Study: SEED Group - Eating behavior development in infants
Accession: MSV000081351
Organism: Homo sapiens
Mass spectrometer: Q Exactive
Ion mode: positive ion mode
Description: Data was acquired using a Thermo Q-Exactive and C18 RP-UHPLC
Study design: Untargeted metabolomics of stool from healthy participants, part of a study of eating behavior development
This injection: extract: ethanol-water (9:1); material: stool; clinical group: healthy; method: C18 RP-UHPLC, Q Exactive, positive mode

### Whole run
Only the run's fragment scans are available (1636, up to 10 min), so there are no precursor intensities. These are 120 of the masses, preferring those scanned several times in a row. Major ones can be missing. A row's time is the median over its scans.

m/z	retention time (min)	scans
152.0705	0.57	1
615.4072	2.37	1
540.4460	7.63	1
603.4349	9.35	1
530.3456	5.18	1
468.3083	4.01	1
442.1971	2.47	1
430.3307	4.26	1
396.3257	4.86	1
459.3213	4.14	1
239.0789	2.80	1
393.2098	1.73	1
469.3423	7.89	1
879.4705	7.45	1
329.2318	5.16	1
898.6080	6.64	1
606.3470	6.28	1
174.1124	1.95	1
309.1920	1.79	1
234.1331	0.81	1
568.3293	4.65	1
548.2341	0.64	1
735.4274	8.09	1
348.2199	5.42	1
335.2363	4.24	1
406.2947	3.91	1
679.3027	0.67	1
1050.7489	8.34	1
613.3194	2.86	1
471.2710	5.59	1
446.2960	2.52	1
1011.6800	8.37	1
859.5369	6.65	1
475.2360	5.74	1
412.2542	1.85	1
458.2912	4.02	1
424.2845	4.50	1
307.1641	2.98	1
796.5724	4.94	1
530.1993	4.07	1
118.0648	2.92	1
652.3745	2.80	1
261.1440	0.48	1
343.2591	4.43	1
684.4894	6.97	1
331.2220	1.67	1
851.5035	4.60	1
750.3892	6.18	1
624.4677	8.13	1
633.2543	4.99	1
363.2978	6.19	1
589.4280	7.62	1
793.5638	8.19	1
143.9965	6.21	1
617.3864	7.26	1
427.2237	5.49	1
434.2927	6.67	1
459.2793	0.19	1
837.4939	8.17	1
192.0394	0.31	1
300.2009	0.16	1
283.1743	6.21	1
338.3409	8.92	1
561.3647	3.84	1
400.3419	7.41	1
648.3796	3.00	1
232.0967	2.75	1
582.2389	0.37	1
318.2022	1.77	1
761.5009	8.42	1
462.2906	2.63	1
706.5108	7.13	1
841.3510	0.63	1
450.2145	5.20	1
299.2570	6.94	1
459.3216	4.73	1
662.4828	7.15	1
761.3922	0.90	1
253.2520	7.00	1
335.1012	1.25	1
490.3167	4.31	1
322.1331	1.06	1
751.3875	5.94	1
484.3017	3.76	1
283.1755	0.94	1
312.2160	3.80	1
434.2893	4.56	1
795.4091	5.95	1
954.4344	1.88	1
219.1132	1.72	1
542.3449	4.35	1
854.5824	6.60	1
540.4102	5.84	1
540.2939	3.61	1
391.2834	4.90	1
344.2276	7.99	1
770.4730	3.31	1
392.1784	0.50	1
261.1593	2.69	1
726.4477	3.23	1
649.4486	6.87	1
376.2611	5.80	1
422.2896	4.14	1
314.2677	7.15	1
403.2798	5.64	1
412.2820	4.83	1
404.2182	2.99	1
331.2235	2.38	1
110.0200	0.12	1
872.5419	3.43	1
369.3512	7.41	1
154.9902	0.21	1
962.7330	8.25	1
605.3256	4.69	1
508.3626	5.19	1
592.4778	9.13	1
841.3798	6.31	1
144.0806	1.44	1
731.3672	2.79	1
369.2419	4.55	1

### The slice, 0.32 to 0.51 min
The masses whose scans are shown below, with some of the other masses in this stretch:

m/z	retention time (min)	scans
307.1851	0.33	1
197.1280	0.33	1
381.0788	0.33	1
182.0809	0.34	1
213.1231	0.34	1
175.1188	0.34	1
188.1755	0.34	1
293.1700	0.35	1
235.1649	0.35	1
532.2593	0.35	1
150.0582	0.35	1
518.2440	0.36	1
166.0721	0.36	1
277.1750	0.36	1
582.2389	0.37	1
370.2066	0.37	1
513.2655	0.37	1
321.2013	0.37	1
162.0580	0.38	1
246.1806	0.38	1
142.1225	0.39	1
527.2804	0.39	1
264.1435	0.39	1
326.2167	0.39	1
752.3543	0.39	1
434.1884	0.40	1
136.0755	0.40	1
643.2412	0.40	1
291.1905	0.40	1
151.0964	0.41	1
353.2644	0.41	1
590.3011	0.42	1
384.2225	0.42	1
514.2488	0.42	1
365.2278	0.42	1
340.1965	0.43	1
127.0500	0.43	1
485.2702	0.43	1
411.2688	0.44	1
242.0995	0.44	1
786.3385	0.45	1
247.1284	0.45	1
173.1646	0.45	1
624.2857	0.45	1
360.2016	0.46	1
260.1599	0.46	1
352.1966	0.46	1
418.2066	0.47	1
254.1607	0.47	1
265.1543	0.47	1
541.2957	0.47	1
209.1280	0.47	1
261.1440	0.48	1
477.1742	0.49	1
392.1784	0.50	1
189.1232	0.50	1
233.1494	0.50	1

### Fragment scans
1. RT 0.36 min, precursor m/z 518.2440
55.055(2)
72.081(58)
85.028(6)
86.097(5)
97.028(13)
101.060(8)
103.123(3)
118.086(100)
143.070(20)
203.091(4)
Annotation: Ion formula probably C20H40NO14+. Another ion of the same compound would help confirm this.
Assigned peaks:
  143.070 C7H11O3+
  118.086 C5H12NO2+
  101.060 C5H9O2+
  97.028 C5H5O2+
  86.097 C5H12N+
  85.028 C4H5O2+
  72.081 C4H10N+

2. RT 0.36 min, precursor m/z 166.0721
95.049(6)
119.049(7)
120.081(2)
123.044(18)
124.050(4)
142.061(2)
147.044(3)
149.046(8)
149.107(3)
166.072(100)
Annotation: Ion formula probably C6H8N5O+.

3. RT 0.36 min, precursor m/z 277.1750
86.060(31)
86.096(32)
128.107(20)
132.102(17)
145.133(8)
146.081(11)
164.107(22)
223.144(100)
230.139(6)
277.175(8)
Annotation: Likely formula C12H24N2O5 ([M+H]+, ion C12H25N2O5+).
Assigned peaks:
  277.175 precursor
  230.139 C11H20NO4+ loss of CH5NO
  223.144 C12H19N2O2+ loss of 3 H2O
  164.107 C10H14NO+
  146.081 C6H12NO3+
  145.133 C7H17N2O+
  132.102 C6H14NO2+
  128.107 C7H14NO+
  86.096 C5H12N+
  86.060 C4H8NO+
Chance of each structure for C12H24N2O5 [M+H]+:
  CC(=O)NCCCCCNCC(=O)C(O)C(O)CO (in silico), p=0.12
  none of these, p=0.88

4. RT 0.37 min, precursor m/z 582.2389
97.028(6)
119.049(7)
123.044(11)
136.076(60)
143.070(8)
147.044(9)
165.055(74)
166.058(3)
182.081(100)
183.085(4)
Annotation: Low-mass fragments fit 143.070 C7H11O3+, 136.076 C8H10NO+, 123.044 C7H7O2+, 97.028 C5H5O2+. Commonly read as 136.076 (tyrosine immonium), though other structures fit. No formula scored well. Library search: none.

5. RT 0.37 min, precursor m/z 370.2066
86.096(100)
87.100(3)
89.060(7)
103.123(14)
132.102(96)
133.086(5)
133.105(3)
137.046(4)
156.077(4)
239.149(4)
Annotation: Low-mass fragments fit 132.102 C6H14NO2+, 103.123 C5H15N2+, 89.060 C4H9O2+, 86.096 C5H12N+. Commonly read as 86.096 (leucine or isoleucine immonium), though other structures fit. Formula candidates: C15H32NO9+ 0.43. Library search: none.

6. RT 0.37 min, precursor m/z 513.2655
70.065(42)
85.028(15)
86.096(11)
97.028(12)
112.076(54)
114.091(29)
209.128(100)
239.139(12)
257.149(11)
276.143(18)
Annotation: Low-mass fragments fit 114.091 C6H12NO+, 112.076 C6H10NO+, 97.028 C5H5O2+, 86.096 C5H12N+, 85.028 C4H5O2+, 70.065 C4H8N+. Commonly read as 70.065 (proline immonium), though other structures fit. Formula candidates: C21H41N2O12+ 0.46. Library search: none.

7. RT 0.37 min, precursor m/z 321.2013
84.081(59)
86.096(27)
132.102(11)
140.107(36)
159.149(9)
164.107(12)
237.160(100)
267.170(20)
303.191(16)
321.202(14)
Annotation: Likely formula C14H28N2O6 ([M+H]+, ion C14H29N2O6+).
Assigned peaks:
  321.202 precursor
  303.191 C14H27N2O5+ loss of H2O
  267.170 C14H23N2O3+ loss of 3 H2O
  237.160 C13H21N2O2+
  164.107 C10H14NO+
  159.149 C8H19N2O+
  140.107 C8H14NO+
  132.102 C6H14NO2+
  86.096 C5H12N+
  84.081 C5H10N+
Chance of each structure for C14H28N2O6 [M+H]+:
  CCC(=O)NCCCCCNCC(=O)C(O)C(O)C(O)CO (in silico), p=0.20
  none of these, p=0.80

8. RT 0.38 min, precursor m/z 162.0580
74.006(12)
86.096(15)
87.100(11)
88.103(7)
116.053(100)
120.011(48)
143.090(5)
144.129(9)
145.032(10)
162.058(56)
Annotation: Tentatively S-allyl-L-cysteine, C=CCSCC(N)C(=O)O (C6H11NO2S, [M+H]+).
Assigned peaks:
  162.058 precursor
  145.032 C6H9O2S+ loss of NH3
  120.011 C3H6NO2S+ loss of C3H6
  116.053 C5H10NS+ loss of CH2O2
  86.096 C5H12N+ loss of CO2S
  74.006 C2H4NS+ loss of C4H8O2
Chance of each structure for C6H11NO2S [M+H]+:
  S-allyl-L-cysteine, C=CCSCC(N)C(=O)O, p=0.56
  6-methylthiomorpholine-3-carboxylic acid, CC1CNC(C(=O)O)CS1, p=0.05
  5-methylthiomorpholine-3-carboxylic acid, CC1CSCC(C(=O)O)N1, p=0.03
  none of these, p=0.36

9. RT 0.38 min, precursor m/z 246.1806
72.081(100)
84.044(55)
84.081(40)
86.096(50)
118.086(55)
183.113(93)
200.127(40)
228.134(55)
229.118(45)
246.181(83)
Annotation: Likely formula C11H23N3O3 ([M+H]+, ion C11H24N3O3+). Likely class: Carboxylic acids and derivatives.
Assigned peaks:
  246.181 precursor
  200.127 C10H18NO3+ loss of CH6N2
  183.113 C9H15N2O2+
  118.086 C5H12NO2+
  86.096 C5H12N+
  84.081 C5H10N+
  84.044 C4H6NO+
  72.081 C4H10N+

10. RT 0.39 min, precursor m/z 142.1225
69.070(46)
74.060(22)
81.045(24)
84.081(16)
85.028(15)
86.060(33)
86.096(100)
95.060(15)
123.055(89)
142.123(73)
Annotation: The ion is C8H16NO+.
Assigned peaks:
  142.123 precursor
  86.096 C5H12N+ loss of C3H4O
  86.060 C4H8NO+ loss of C4H8
  84.081 C5H10N+ loss of C3H6O
  74.060 C3H8NO+ loss of C5H8
  69.070 C5H9+ loss of C3H7NO

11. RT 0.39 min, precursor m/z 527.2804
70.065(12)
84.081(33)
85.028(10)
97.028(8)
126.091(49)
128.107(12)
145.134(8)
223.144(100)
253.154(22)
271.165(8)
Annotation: Formula candidates: C22H43N2O12+ 0.68. Top candidate: [M+H]+ of C22H42N2O12. Assuming C22H43N2O12+: fragments: 271.165 C13H23N2O4+, 253.154 C13H21N2O3+, 223.144 C12H19N2O2+, 145.134 C7H17N2O+, 128.107 C7H14NO+, 126.091 C7H12NO+, 97.028 C5H5O2+, 85.028 C4H5O2+, 84.081 C5H10N+, 70.065 C4H8N+. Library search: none.

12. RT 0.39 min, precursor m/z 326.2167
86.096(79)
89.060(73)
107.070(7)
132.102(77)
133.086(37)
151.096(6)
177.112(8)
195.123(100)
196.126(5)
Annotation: Ion formula probably C14H32NO7+. Another ion of the same compound would help confirm this.
Assigned peaks:
  195.123 C8H19O5+
  177.112 C8H17O4+
  151.096 C6H15O4+
  132.102 C6H14NO2+
  107.070 C4H11O3+
  89.060 C4H9O2+
  86.096 C5H12N+

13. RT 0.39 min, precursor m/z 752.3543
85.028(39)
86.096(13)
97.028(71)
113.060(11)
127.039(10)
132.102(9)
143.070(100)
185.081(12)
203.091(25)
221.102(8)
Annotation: Formula candidates: C30H58NO20+ 0.53. Assuming C30H58NO20+: fragment formulas: 221.102 C9H17O6+, 203.091 C9H15O5+, 185.081 C9H13O4+, 143.070 C7H11O3+, 127.039 C6H7O3+, 113.060 C6H9O2+, 97.028 C5H5O2+, 85.028 C4H5O2+. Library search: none.

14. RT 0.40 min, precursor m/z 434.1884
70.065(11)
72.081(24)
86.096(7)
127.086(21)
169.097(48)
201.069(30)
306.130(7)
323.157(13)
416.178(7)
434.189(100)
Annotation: Likely formula C17H31N5O4S2 ([M+H]+, ion C17H32N5O4S2+).
Assigned peaks:
  434.189 precursor
  416.178 C17H30N5O3S2+ loss of H2O
  323.157 C12H27N4O2S2+
  306.130 C12H24N3O2S2+
  169.097 C8H13N2O2+
  127.086 C6H11N2O+
  86.096 C5H12N+
  72.081 C4H10N+
  70.065 C4H8N+

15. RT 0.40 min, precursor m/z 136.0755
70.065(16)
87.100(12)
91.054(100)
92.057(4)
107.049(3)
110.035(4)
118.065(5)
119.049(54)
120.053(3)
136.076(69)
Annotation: The ion is C8H10NO+. May be an in-source fragment.
Assigned peaks:
  136.076 precursor
  119.049 C8H7O+ loss of NH3
  118.065 C8H8N+ loss of H2O
  91.054 C7H7+ loss of CH3NO
  70.065 C4H8N+ loss of C4H2O

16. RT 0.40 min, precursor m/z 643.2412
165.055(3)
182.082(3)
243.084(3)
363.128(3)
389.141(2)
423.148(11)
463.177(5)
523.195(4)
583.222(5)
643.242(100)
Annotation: Mass differences fit C2H4O2 to 583.222, C6H12O6 to 463.177. No formula scored well. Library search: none.

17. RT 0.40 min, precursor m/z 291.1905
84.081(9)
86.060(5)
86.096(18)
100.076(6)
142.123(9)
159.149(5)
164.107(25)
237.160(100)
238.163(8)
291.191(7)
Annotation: Ion formula probably C13H27N2O5+.
Assigned peaks:
  291.191 precursor
  237.160 C13H21N2O2+ loss of 3 H2O
  164.107 C10H14NO+
  159.149 C8H19N2O+
  142.123 C8H16NO+
  100.076 C5H10NO+
  86.096 C5H12N+
  86.060 C4H8NO+
  84.081 C5H10N+
Chance of each structure for C13H26N2O5 [M+H]+:
  CCC(=O)NCCCCCNCC(=O)C(O)C(O)CO (in silico), p=0.13
  none of these, p=0.87

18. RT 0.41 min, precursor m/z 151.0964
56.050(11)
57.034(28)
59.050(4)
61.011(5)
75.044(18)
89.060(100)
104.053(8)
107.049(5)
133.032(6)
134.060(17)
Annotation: Likely formula C6H14O4 ([M+H]+, ion C6H15O4+).
Assigned peaks:
  89.060 C4H9O2+ loss of C2H6O2
  75.044 C3H7O2+ loss of C3H8O2
  59.050 C3H7O+ loss of C3H8O3
  57.034 C3H5O+
Chance of each structure for C6H14O4 [M+H]+:
  Triethylene glycol, OCCOCCOCCO, p=0.34
  none of these, p=0.66

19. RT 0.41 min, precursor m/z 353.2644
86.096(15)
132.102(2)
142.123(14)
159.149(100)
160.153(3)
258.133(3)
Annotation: Low-mass fragments fit 159.149 C8H19N2O+, 142.123 C8H16NO+, 86.096 C5H12N+. Formula candidates: C16H37N2O6+ 0.18. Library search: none.

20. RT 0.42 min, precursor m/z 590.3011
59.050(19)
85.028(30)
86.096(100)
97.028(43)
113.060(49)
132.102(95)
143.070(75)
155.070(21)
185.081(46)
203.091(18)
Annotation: Formula candidates: C24H48NO15+ 0.66. Assuming C24H48NO15+: fragment formulas: 203.091 C9H15O5+, 185.081 C9H13O4+, 155.070 C8H11O3+, 143.070 C7H11O3+, 113.060 C6H9O2+, 97.028 C5H5O2+, 85.028 C4H5O2+, 59.050 C3H7O+. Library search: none.

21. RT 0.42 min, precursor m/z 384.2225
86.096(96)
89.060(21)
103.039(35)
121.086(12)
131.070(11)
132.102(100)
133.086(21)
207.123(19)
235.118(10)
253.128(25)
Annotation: Formula candidates: C16H34NO9+ 0.63. Assuming C16H34NO9+: fragments: 253.128 C10H21O7+, 235.118 C10H19O6+, 207.123 C9H19O5+, 131.070 C6H11O3+, 121.086 C5H13O3+, 103.039 C4H7O3+, 89.060 C4H9O2+. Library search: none.

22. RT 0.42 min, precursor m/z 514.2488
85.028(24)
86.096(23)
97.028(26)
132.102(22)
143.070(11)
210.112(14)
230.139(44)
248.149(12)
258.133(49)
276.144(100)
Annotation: Level 4: C21H40NO13+.
Assigned peaks:
  276.144 C12H22NO6+
  258.133 C12H20NO5+
  248.149 C11H22NO5+
  230.139 C11H20NO4+
  210.112 C11H16NO3+
  143.070 C7H11O3+
  132.102 C6H14NO2+
  97.028 C5H5O2+
  86.096 C5H12N+
  85.028 C4H5O2+

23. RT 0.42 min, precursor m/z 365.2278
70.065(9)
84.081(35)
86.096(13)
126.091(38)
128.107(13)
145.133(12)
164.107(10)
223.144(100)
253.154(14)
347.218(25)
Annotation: Ion formula probably C16H33N2O7+.
Assigned peaks:
  347.218 C16H31N2O6+ loss of H2O
  253.154 C13H21N2O3+
  164.107 C10H14NO+
  145.133 C7H17N2O+
  128.107 C7H14NO+
  126.091 C7H12NO+
  86.096 C5H12N+
  84.081 C5H10N+
  70.065 C4H8N+

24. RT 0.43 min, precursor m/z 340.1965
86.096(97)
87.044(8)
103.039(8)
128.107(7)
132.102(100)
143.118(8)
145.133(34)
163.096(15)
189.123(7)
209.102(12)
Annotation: Ion formula probably C14H30NO8+.
Assigned peaks:
  209.102 C8H17O6+
  163.096 C7H15O4+
  132.102 C6H14NO2+
  128.107 C7H14NO+
  103.039 C4H7O3+
  87.044 C4H7O2+
  86.096 C5H12N+

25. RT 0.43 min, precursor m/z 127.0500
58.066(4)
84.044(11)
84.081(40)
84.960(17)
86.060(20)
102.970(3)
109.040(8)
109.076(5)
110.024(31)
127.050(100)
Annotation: Likely Thymine, Cc1cnc(O)nc1O (C5H6N2O2, [M+H]+).

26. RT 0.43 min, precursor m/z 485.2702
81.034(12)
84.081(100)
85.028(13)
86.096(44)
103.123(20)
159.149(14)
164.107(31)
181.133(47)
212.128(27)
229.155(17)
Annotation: Formula candidates: C20H41N2O11+ 0.61; C21H37N6O7+ 0.11. Assuming C20H41N2O11+: peaks explained: 229.155 C11H21N2O3+, 212.128 C11H18NO3+, 181.133 C10H17N2O+, 164.107 C10H14NO+, 159.149 C8H19N2O+, 103.123 C5H15N2+, 86.096 C5H12N+, 85.028 C4H5O2+, 84.081 C5H10N+, 81.034 C5H5O+. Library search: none.

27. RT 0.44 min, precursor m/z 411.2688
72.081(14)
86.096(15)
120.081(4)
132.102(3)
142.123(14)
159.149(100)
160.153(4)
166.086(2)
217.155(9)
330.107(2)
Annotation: Low-mass fragments fit 159.149 C8H19N2O+, 142.123 C8H16NO+, 86.096 C5H12N+, 72.081 C4H10N+. Commonly read as 86.096 (leucine or isoleucine immonium), though other structures fit. Formula candidates: C18H39N2O8+ 0.12. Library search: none.

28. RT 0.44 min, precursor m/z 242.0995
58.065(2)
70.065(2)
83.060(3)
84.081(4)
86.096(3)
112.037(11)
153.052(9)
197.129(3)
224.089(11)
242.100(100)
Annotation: Likely pantothenic acid, CC(C)(CO)C(O)C(=O)NCCC(=O)O (C9H17NO5, [M+Na]+).
Assigned peaks:
  242.100 precursor
  224.089 C9H15NNaO4+ loss of H2O
  153.052 C6H10NaO3+ loss of C3H7NO2
  112.037 C3H7NNaO2+
  86.096 C5H12N+
  84.081 C5H10N+
  70.065 C4H8N+
  58.065 C3H8N+
Chance of each structure for C9H17NO5 [M+Na]+:
  pantothenic acid, CC(C)(CO)C(O)C(=O)NCCC(=O)O, p=0.85
  none of these, p=0.15

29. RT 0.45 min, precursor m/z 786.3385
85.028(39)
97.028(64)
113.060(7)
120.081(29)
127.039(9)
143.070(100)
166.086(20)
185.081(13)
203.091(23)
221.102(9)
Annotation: Low-mass fragments fit 143.070 C7H11O3+, 127.039 C6H7O3+, 120.081 C8H10N+, 113.060 C6H9O2+, 97.028 C5H5O2+, 85.028 C4H5O2+. Commonly read as 120.081 (phenylalanine immonium), though other structures fit. No formula scored well. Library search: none.

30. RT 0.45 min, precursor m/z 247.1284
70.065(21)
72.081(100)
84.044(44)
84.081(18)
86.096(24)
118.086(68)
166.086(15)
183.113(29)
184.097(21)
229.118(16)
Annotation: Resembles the [M+H]+ spectrum of Pyroglutamylvaline (CC(C)C(NC(=O)C1CCC(=O)N1)C(=O)O, m/z 229.1183); the precursor differs by +H2O. Ion formula C10H19N2O5+. The formula is firmer than the structure.
Assigned peaks:
  229.118 C10H17N2O4+ loss of H2O
  184.097 C9H14NO3+ loss of CH5NO2
  183.113 C9H15N2O2+ loss of CH2O2 + H2O
  166.086 C9H12NO2+
  118.086 C5H12NO2+
  86.096 C5H12N+
  84.081 C5H10N+
  84.044 C4H6NO+
  72.081 C4H10N+
  70.065 C4H8N+

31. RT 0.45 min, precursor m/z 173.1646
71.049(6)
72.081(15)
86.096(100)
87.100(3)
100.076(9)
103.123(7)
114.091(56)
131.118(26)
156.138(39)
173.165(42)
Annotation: The ion is C9H21N2O+.
Assigned peaks:
  173.165 precursor
  156.138 C9H18NO+ loss of NH3
  131.118 C6H15N2O+ loss of C3H6
  114.091 C6H12NO+ loss of C3H9N
  103.123 C5H15N2+ loss of C4H6O
  100.076 C5H10NO+ loss of C4H11N
  86.096 C5H12N+ loss of C4H9NO
  72.081 C4H10N+
  71.049 C4H7O+

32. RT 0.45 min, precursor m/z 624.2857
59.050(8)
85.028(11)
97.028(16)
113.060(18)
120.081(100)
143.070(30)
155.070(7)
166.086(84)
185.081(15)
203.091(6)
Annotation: Formula candidates: C27H46NO15+ 0.84. Top candidate: [M+NH4]+ of C27H42O15. Assuming C27H46NO15+: fragment formulas: 203.091 C9H15O5+, 185.081 C9H13O4+, 166.086 C9H12NO2+, 155.070 C8H11O3+, 143.070 C7H11O3+, 113.060 C6H9O2+, 97.028 C5H5O2+, 85.028 C4H5O2+, 59.050 C3H7O+. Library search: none.

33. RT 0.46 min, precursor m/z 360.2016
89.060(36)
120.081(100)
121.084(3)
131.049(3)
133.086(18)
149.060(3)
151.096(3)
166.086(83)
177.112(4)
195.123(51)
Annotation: Formula candidates: C17H30NO7+ 0.85. Assuming C17H30NO7+: assigned ions: 195.123 C8H19O5+, 166.086 C9H12NO2+, 89.060 C4H9O2+. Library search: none.

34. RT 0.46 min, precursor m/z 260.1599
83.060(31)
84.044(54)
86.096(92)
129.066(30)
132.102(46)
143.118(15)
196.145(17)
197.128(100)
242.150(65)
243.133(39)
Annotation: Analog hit: gamma-Glutamylleucine | CC(C)CC(N=C(O)CCC(N)C(=O)O)C(=O)O | [M+H]+ | delta -0.9840 | +HN -O. So [M+H]+ of C11H21N3O4. The link is tentative.
Assigned peaks:
  243.133 C11H19N2O4+ loss of NH3
  242.150 C11H20N3O3+ loss of H2O
  197.128 C10H17N2O2+ loss of CH5NO2
  132.102 C6H14NO2+
  129.066 C5H9N2O2+
  86.096 C5H12N+
  84.044 C4H6NO+
  83.060 C4H7N2+

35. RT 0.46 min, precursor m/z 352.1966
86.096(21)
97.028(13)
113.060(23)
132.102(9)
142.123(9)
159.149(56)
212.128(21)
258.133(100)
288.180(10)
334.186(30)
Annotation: Likely formula C15H29NO8 ([M+H]+, ion C15H30NO8+).
Assigned peaks:
  334.186 C15H28NO7+ loss of H2O
  288.180 C14H26NO5+ loss of CH2O2 + H2O
  258.133 C12H20NO5+
  142.123 C8H16NO+
  132.102 C6H14NO2+
  113.060 C6H9O2+
  97.028 C5H5O2+
  86.096 C5H12N+

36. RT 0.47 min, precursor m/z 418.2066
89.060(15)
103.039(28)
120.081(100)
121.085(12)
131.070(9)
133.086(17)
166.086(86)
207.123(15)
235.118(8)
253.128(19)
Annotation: Formula candidates: C19H32NO9+ 0.88. Top candidate: [M+NH4]+ of C19H28O9. Assuming C19H32NO9+: assigned product ions: 253.128 C10H21O7+, 235.118 C10H19O6+, 207.123 C9H19O5+, 166.086 C9H12NO2+, 131.070 C6H11O3+, 103.039 C4H7O3+, 89.060 C4H9O2+. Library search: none.

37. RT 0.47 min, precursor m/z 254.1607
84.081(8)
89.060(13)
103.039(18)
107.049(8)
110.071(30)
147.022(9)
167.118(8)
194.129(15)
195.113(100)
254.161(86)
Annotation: The ion is C11H20N5O2+.
Assigned peaks:
  254.161 precursor
  195.113 C10H15N2O2+ loss of CH5N3
  194.129 C10H16N3O+ loss of CH4N2O
  167.118 C9H15N2O+ loss of C2H5N3O
  110.071 C5H8N3+
  107.049 C7H7O+
  84.081 C5H10N+
Chance of each structure for C11H19N5O2 [M+H]+:
  Verpacamide A, NC(N)=NCCCC1NC(=O)C2CCCN2C1=O, p=0.23
  none of these, p=0.77

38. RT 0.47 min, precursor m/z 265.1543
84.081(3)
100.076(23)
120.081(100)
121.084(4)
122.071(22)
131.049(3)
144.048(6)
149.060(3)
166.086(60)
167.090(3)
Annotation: Tentatively 2-(5-aminopentanoylamino)-3-phenylpropanoic acid, NCCCCC(=O)NC(Cc1ccccc1)C(=O)O or a related isomer (C14H20N2O3, [M+H]+). Likely class: Carboxylic acids and derivatives.
Assigned peaks:
  166.086 C9H12NO2+ loss of C5H9NO
  120.081 C8H10N+
  100.076 C5H10NO+
Chance of each structure for C14H20N2O3 [M+H]+:
  2-(5-aminopentanoylamino)-3-phenylpropanoic acid, NCCCCC(=O)NC(Cc1ccccc1)C(=O)O, p=0.24
  2-(4-aminopentanoylamino)-3-phenylpropanoic acid, CC(N)CCC(=O)NC(Cc1ccccc1)C(=O)O, p=0.11
  2-[(4-amino-2-methylbutanoyl)amino]-3-phenylpropanoic acid, CC(CCN)C(=O)NC(Cc1ccccc1)C(=O)O, p=0.04
  none of these, p=0.61

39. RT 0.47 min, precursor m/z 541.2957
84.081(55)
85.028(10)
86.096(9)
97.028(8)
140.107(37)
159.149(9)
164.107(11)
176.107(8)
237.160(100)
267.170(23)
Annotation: Likely formula C11H21N3O4 ([2M+Na]+, ion C22H42N6NaO8+). Another ion of the same compound would help confirm this.
Assigned peaks:
  267.170 C14H23N2O3+
  237.160 C13H21N2O2+
  176.107 C11H14NO+
  164.107 C10H14NO+
  159.149 C8H19N2O+
  140.107 C8H14NO+
  97.028 C5H5O2+
  86.096 C5H12N+
  85.028 C4H5O2+
  84.081 C5H10N+

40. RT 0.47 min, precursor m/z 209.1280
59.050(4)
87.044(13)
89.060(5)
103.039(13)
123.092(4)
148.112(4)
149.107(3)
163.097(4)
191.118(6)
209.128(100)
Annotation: Ion formula probably C11H17N2O2+.
Assigned peaks:
  209.128 precursor
  191.118 C11H15N2O+ loss of H2O
  149.107 C9H13N2+ loss of C2H4O2
  148.112 C10H14N+ loss of CH3NO2
  123.092 C7H11N2+ loss of C4H6O2
  87.044 C4H7O2+
  59.050 C3H7O+

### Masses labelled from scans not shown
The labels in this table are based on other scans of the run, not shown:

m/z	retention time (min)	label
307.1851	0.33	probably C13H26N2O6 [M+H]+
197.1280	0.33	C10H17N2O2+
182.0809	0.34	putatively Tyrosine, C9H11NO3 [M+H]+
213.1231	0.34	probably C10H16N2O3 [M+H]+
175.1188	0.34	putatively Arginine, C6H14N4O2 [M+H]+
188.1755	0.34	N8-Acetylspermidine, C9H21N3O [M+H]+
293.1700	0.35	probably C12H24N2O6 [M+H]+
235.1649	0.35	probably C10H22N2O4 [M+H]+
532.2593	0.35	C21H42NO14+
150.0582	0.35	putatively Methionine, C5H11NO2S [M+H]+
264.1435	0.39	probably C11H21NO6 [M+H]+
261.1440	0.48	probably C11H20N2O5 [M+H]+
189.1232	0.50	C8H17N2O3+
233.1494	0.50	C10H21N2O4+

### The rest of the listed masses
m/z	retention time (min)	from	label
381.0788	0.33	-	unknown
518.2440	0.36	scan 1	tentatively C20H40NO14+
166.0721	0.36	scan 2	tentatively C6H8N5O+
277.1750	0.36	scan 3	probably C12H24N2O5 [M+H]+
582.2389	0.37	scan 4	unknown
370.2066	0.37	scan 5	unknown
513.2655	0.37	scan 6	unknown
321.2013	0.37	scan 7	probably C14H28N2O6 [M+H]+
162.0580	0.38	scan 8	tentatively S-allyl-L-cysteine, C6H11NO2S [M+H]+
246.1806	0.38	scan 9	probably C11H23N3O3 [M+H]+
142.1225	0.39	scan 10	C8H16NO+
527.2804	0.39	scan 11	unknown
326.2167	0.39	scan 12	tentatively C14H32NO7+
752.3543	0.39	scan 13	unknown
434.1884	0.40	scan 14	probably C17H31N5O4S2 [M+H]+
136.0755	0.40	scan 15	C8H10NO+
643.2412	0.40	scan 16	unknown
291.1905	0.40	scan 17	tentatively C13H27N2O5+
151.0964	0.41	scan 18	probably C6H14O4 [M+H]+
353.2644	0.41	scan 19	unknown
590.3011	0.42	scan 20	unknown
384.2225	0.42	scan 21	unknown
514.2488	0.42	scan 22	C21H40NO13+
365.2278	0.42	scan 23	tentatively C16H33N2O7+
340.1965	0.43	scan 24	tentatively C14H30NO8+
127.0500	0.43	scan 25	likely Thymine, C5H6N2O2 [M+H]+
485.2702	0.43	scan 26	unknown
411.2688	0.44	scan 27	unknown
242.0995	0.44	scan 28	likely pantothenic acid, C9H17NO5 [M+Na]+
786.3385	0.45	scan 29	unknown
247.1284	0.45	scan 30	C10H19N2O5+
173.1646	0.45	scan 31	C9H21N2O+
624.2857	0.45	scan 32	unknown
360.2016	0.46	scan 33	unknown
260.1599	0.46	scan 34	probably C11H21N3O4 [M+H]+
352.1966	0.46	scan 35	probably C15H29NO8 [M+H]+
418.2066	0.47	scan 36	unknown
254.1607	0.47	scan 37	C11H20N5O2+
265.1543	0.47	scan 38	tentatively 2-(5-aminopentanoylamino)-3-phenylpropanoic acid or an isomer, C14H20N2O3 [M+H]+
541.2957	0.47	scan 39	probably C11H21N3O4 [2M+Na]+
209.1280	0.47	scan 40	tentatively C11H17N2O2+
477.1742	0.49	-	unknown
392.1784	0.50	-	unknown